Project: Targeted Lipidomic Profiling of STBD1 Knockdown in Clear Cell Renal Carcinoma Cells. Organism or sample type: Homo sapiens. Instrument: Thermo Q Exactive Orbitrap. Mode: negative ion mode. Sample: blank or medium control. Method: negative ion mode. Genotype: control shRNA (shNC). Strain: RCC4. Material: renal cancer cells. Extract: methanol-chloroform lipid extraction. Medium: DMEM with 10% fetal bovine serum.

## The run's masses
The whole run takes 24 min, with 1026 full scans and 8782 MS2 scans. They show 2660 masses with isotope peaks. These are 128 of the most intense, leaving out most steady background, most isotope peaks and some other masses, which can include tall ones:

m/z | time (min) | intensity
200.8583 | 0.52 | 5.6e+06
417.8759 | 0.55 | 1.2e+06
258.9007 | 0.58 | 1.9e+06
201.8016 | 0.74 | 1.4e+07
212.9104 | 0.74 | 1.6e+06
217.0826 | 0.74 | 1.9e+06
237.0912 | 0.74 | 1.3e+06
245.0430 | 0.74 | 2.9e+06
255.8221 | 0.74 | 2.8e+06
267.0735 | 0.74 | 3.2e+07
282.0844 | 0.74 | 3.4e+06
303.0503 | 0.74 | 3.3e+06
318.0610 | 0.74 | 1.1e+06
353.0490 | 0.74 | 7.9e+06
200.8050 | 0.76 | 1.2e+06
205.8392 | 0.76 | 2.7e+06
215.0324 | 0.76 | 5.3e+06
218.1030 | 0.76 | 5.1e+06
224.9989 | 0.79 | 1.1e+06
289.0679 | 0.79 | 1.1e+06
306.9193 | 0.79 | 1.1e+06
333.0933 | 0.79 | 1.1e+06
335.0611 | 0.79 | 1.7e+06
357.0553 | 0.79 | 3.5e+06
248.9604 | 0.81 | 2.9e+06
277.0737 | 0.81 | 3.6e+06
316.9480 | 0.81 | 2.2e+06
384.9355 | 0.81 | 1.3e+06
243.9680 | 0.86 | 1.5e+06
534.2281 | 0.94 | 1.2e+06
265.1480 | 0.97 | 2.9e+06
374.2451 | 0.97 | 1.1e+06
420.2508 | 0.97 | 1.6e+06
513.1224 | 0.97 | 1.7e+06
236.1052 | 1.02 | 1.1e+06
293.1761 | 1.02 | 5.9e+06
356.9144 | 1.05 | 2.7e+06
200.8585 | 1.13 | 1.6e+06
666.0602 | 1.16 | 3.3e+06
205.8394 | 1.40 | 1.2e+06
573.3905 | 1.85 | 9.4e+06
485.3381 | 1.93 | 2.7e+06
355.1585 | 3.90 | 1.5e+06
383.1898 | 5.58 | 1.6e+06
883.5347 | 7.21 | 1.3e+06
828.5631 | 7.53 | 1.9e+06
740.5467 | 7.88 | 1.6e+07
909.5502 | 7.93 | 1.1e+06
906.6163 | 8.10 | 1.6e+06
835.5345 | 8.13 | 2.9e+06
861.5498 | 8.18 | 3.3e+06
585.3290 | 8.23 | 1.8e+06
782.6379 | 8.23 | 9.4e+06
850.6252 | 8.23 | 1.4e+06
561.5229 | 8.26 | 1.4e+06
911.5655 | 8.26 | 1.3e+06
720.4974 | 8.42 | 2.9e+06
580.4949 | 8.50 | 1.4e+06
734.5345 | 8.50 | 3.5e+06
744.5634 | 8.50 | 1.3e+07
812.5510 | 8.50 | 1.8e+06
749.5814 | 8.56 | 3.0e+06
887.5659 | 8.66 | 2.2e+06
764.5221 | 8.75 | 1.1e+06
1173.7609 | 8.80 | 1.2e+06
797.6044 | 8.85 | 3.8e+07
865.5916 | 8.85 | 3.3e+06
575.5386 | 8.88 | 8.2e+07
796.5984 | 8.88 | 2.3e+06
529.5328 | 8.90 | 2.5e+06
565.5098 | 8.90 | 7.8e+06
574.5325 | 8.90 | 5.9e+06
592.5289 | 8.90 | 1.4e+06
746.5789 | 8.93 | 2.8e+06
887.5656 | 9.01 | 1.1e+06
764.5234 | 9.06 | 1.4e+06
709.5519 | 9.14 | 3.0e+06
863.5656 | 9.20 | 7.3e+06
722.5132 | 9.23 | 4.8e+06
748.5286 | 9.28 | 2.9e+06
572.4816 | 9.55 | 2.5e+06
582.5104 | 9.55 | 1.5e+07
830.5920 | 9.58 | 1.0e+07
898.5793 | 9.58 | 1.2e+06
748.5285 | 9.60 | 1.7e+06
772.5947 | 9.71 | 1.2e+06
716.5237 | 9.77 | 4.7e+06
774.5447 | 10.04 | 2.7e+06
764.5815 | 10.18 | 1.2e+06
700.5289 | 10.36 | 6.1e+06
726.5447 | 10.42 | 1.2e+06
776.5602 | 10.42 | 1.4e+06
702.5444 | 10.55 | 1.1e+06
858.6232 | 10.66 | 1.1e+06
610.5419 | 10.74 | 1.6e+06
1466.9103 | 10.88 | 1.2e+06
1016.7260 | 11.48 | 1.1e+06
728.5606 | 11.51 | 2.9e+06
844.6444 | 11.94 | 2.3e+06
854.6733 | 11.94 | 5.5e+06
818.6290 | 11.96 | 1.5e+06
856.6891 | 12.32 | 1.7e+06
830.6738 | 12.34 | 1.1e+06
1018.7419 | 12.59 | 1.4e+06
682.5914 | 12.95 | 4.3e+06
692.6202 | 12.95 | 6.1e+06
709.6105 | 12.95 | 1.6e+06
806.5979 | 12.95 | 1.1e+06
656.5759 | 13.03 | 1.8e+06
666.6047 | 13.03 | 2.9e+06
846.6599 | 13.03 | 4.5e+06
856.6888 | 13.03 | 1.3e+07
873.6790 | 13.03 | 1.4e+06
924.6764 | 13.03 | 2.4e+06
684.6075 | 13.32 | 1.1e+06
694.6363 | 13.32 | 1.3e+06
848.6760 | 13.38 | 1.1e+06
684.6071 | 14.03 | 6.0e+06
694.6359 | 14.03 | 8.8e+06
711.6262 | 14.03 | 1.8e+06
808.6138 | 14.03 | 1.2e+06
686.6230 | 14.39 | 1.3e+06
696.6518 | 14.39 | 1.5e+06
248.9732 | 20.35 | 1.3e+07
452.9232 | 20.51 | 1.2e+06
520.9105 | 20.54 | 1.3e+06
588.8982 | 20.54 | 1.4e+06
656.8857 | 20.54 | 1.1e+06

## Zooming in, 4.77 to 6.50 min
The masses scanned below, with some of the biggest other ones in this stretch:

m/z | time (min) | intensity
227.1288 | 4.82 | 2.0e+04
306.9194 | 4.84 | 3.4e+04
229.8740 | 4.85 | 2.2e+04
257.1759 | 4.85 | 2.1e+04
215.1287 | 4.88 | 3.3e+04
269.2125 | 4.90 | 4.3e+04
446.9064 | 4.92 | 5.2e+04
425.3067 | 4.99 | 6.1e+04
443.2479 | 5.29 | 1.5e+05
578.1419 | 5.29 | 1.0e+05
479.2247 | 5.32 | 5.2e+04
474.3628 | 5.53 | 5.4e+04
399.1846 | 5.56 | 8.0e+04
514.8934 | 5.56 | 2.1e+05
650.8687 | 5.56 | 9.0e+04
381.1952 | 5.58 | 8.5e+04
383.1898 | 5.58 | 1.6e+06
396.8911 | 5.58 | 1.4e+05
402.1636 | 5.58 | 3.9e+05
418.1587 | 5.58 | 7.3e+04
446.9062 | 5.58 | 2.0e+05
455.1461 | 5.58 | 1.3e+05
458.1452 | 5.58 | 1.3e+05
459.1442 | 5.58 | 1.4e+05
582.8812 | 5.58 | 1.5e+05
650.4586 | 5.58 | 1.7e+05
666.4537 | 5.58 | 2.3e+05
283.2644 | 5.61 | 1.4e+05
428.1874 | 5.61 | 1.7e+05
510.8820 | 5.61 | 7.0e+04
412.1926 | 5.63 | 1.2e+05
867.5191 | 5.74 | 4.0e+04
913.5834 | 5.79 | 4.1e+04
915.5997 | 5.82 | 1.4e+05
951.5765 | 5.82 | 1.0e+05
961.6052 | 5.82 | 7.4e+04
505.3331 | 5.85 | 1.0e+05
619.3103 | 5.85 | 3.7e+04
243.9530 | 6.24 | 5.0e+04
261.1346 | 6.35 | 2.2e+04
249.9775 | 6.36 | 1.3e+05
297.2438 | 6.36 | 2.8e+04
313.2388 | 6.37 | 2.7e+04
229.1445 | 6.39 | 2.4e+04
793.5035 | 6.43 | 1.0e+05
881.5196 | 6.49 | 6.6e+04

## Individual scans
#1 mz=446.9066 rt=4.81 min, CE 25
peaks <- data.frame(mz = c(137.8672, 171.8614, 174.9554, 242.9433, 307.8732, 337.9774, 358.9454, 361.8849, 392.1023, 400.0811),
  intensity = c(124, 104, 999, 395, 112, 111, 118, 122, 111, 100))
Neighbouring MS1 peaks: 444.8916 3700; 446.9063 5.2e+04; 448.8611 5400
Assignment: Likely inorganic or metal-containing ion.

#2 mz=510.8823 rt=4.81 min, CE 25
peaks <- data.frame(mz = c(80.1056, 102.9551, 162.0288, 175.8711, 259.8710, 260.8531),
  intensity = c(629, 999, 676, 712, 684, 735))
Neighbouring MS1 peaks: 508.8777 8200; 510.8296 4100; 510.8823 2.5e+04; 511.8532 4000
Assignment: Likely inorganic or metal-containing ion.

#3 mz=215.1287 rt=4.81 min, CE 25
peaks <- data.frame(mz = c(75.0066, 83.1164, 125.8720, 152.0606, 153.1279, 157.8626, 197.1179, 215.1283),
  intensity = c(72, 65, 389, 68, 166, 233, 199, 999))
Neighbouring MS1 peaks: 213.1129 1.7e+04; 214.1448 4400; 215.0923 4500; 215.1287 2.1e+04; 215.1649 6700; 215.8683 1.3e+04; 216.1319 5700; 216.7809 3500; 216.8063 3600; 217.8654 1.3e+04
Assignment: Ion C11H19O4-, likely [M-H]- of C11H20O4; structure open.

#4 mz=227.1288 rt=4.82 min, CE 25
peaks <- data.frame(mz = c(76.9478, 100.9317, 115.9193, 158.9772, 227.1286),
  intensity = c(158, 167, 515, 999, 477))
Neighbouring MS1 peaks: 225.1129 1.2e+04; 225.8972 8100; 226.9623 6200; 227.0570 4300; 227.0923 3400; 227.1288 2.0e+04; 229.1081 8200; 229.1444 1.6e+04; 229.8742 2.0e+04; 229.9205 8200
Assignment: Likely inorganic or metal-containing ion.

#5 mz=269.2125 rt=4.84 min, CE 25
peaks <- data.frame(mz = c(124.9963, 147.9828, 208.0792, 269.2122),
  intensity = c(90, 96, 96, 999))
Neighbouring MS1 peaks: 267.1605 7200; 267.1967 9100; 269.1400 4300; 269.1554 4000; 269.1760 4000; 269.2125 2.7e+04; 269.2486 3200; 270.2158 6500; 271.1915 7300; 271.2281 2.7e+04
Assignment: Best ion formula, uncertain: C16H29O3-. A better scan would help confirm this.

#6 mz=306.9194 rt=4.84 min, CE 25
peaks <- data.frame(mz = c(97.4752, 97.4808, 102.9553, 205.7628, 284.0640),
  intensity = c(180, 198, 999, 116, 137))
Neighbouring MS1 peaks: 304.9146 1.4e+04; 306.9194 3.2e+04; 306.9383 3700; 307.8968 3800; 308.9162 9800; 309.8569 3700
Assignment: Probably not a sample metabolite as such: salt cluster ion, C4H4O8ClNa4-. A better scan would help confirm this.

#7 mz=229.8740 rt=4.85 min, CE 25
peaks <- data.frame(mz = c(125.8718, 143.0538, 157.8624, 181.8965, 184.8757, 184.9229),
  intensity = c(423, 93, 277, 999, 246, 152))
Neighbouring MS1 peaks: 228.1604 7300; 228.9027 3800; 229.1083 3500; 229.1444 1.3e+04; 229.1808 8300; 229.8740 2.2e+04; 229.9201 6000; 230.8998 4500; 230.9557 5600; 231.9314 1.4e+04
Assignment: Likely inorganic or metal-containing ion.

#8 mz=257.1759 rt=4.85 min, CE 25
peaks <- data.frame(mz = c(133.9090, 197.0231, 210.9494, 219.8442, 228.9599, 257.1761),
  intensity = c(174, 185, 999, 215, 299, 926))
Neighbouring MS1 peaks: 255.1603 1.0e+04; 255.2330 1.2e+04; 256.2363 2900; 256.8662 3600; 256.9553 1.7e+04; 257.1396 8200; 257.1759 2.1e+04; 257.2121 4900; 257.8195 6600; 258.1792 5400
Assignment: Best ion formula, uncertain: C14H25O4-. A better scan would help confirm this. Much of the strong signal is not assigned to this ion. The spectrum may be mixed.

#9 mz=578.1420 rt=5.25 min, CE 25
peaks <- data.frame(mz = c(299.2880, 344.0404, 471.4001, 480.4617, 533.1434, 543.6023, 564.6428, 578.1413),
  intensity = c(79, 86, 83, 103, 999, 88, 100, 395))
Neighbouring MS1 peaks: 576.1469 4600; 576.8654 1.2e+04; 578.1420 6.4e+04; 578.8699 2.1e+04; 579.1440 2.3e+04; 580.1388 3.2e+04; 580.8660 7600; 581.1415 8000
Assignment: Tentative formulas, best first: C28H24N3O11-, score 0.15.

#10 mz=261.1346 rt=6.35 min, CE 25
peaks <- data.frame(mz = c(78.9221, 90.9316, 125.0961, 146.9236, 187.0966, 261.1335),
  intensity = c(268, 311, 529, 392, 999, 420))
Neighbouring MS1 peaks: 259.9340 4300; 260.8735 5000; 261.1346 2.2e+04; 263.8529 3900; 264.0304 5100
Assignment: Best ion formula, uncertain: C12H21O6-.

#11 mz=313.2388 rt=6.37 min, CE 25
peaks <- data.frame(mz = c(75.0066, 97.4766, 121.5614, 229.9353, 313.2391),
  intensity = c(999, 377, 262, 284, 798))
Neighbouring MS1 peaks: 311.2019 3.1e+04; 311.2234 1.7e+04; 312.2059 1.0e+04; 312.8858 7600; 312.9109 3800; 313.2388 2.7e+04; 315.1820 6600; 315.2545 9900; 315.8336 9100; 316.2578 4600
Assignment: Best ion formula, uncertain: C18H33O4-. A better scan would help confirm this. Much of the strong signal is not assigned to this ion.

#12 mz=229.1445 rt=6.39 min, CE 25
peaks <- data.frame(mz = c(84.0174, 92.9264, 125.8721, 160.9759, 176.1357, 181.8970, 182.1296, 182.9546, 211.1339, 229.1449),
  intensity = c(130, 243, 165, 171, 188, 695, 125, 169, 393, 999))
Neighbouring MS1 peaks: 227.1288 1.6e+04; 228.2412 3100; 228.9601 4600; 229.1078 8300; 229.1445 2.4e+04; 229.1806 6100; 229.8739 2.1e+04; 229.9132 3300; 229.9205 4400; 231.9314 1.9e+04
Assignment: Best ion formula, uncertain: C12H21O4-. Much of the strong signal is not assigned to this ion.

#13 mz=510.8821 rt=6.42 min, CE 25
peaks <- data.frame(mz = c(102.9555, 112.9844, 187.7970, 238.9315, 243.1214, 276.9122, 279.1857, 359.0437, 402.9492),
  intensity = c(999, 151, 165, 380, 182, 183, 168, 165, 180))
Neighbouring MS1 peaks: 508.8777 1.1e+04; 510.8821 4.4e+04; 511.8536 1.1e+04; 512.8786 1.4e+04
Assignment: Likely inorganic or metal-containing ion. A better scan would help confirm this.

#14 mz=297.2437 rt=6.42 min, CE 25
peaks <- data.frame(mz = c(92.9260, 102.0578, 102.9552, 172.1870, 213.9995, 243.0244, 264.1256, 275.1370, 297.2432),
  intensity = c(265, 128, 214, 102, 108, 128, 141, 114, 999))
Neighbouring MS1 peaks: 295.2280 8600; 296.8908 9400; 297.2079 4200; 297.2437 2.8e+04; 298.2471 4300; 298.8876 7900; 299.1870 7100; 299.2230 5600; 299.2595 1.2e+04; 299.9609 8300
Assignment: Best ion formula, uncertain: C18H33O3-.

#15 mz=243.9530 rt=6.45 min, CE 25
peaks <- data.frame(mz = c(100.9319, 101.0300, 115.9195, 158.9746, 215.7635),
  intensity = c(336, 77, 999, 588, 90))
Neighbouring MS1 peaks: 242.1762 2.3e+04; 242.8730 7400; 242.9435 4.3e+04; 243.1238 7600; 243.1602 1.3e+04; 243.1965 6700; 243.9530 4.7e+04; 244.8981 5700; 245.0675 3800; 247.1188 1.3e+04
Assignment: Likely inorganic or metal-containing ion.

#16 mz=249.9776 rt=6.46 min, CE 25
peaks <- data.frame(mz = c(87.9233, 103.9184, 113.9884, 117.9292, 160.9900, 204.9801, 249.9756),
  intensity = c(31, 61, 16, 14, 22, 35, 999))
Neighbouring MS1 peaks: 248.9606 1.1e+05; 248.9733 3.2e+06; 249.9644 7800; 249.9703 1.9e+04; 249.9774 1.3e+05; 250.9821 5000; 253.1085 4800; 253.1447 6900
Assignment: Likely inorganic or metal-containing ion. A better scan would help confirm this.

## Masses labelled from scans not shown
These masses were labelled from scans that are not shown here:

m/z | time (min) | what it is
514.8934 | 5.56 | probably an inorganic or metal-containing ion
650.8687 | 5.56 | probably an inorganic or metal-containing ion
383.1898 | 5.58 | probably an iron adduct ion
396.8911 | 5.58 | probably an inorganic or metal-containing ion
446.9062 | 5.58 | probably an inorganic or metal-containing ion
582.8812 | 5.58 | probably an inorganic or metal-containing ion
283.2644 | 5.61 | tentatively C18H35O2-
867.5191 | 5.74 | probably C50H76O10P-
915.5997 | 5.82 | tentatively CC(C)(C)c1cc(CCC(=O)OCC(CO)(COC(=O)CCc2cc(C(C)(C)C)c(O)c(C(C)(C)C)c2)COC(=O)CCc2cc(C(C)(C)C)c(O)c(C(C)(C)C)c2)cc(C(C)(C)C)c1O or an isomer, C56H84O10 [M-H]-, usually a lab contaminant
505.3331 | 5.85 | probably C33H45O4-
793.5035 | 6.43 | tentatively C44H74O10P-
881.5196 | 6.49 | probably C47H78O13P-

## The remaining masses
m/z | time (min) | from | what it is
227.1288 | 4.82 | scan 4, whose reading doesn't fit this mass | no label
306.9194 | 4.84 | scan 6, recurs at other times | probably a salt cluster ion (perhaps background, or a peak's tail)
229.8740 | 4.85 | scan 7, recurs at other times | probably an inorganic or metal-containing ion (perhaps background, or a peak's tail)
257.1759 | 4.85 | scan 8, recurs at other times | tentatively C14H25O4- (the spectrum may be mixed) (perhaps background, or a peak's tail)
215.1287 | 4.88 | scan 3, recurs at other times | probably C11H20O4 [M-H]- (perhaps background, or a peak's tail)
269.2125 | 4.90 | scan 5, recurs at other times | tentatively C16H29O3- (perhaps background, or a peak's tail)
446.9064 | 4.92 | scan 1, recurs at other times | probably an inorganic or metal-containing ion (perhaps background, or a peak's tail)
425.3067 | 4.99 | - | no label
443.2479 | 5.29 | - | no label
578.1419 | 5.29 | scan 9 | no label
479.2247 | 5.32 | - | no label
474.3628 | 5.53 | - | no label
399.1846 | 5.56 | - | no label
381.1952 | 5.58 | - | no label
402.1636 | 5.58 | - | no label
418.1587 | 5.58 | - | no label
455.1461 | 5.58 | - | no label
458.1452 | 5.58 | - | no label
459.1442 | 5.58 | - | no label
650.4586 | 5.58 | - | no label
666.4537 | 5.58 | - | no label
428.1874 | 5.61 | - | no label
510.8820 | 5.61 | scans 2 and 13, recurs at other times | probably an inorganic or metal-containing ion (perhaps background, or a peak's tail)
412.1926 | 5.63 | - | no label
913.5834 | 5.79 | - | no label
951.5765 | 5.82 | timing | probably [M+Cl]- of the molecule that gives 915.5997 (C56H84O10), usually a lab contaminant
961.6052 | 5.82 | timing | probably [M+HCOO]- of the molecule that gives 915.5997 (C56H84O10), usually a lab contaminant
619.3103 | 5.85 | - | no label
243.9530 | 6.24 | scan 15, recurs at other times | probably an inorganic or metal-containing ion (perhaps background, or a peak's tail)
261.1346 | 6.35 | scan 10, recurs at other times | tentatively C12H21O6- (perhaps background, or a peak's tail)
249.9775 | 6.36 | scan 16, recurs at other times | probably an inorganic or metal-containing ion (perhaps background, or a peak's tail)
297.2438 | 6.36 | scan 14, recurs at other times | tentatively C18H33O3- (perhaps background, or a peak's tail)
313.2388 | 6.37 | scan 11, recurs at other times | tentatively C18H33O4- (the spectrum may be mixed) (perhaps background, or a peak's tail)
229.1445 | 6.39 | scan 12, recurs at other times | tentatively C12H21O4- (the spectrum may be mixed) (perhaps background, or a peak's tail)

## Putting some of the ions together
- At 5.82 min, 3 masses probably come from one molecule, tentatively CC(C)(C)c1cc(CCC(=O)OCC(CO)(COC(=O)CCc2cc(C(C)(C)C)c(O)c(C(C)(C)C)c2)COC(=O)CCc2cc(C(C)(C)C)c(O)c(C(C)(C)C)c2)cc(C(C)(C)C)c1O or an isomer (C56H84O10), usually a lab contaminant: 915.5997 [M-H]-, 961.6052 [M+HCOO]- and 951.5765 [M+Cl]-.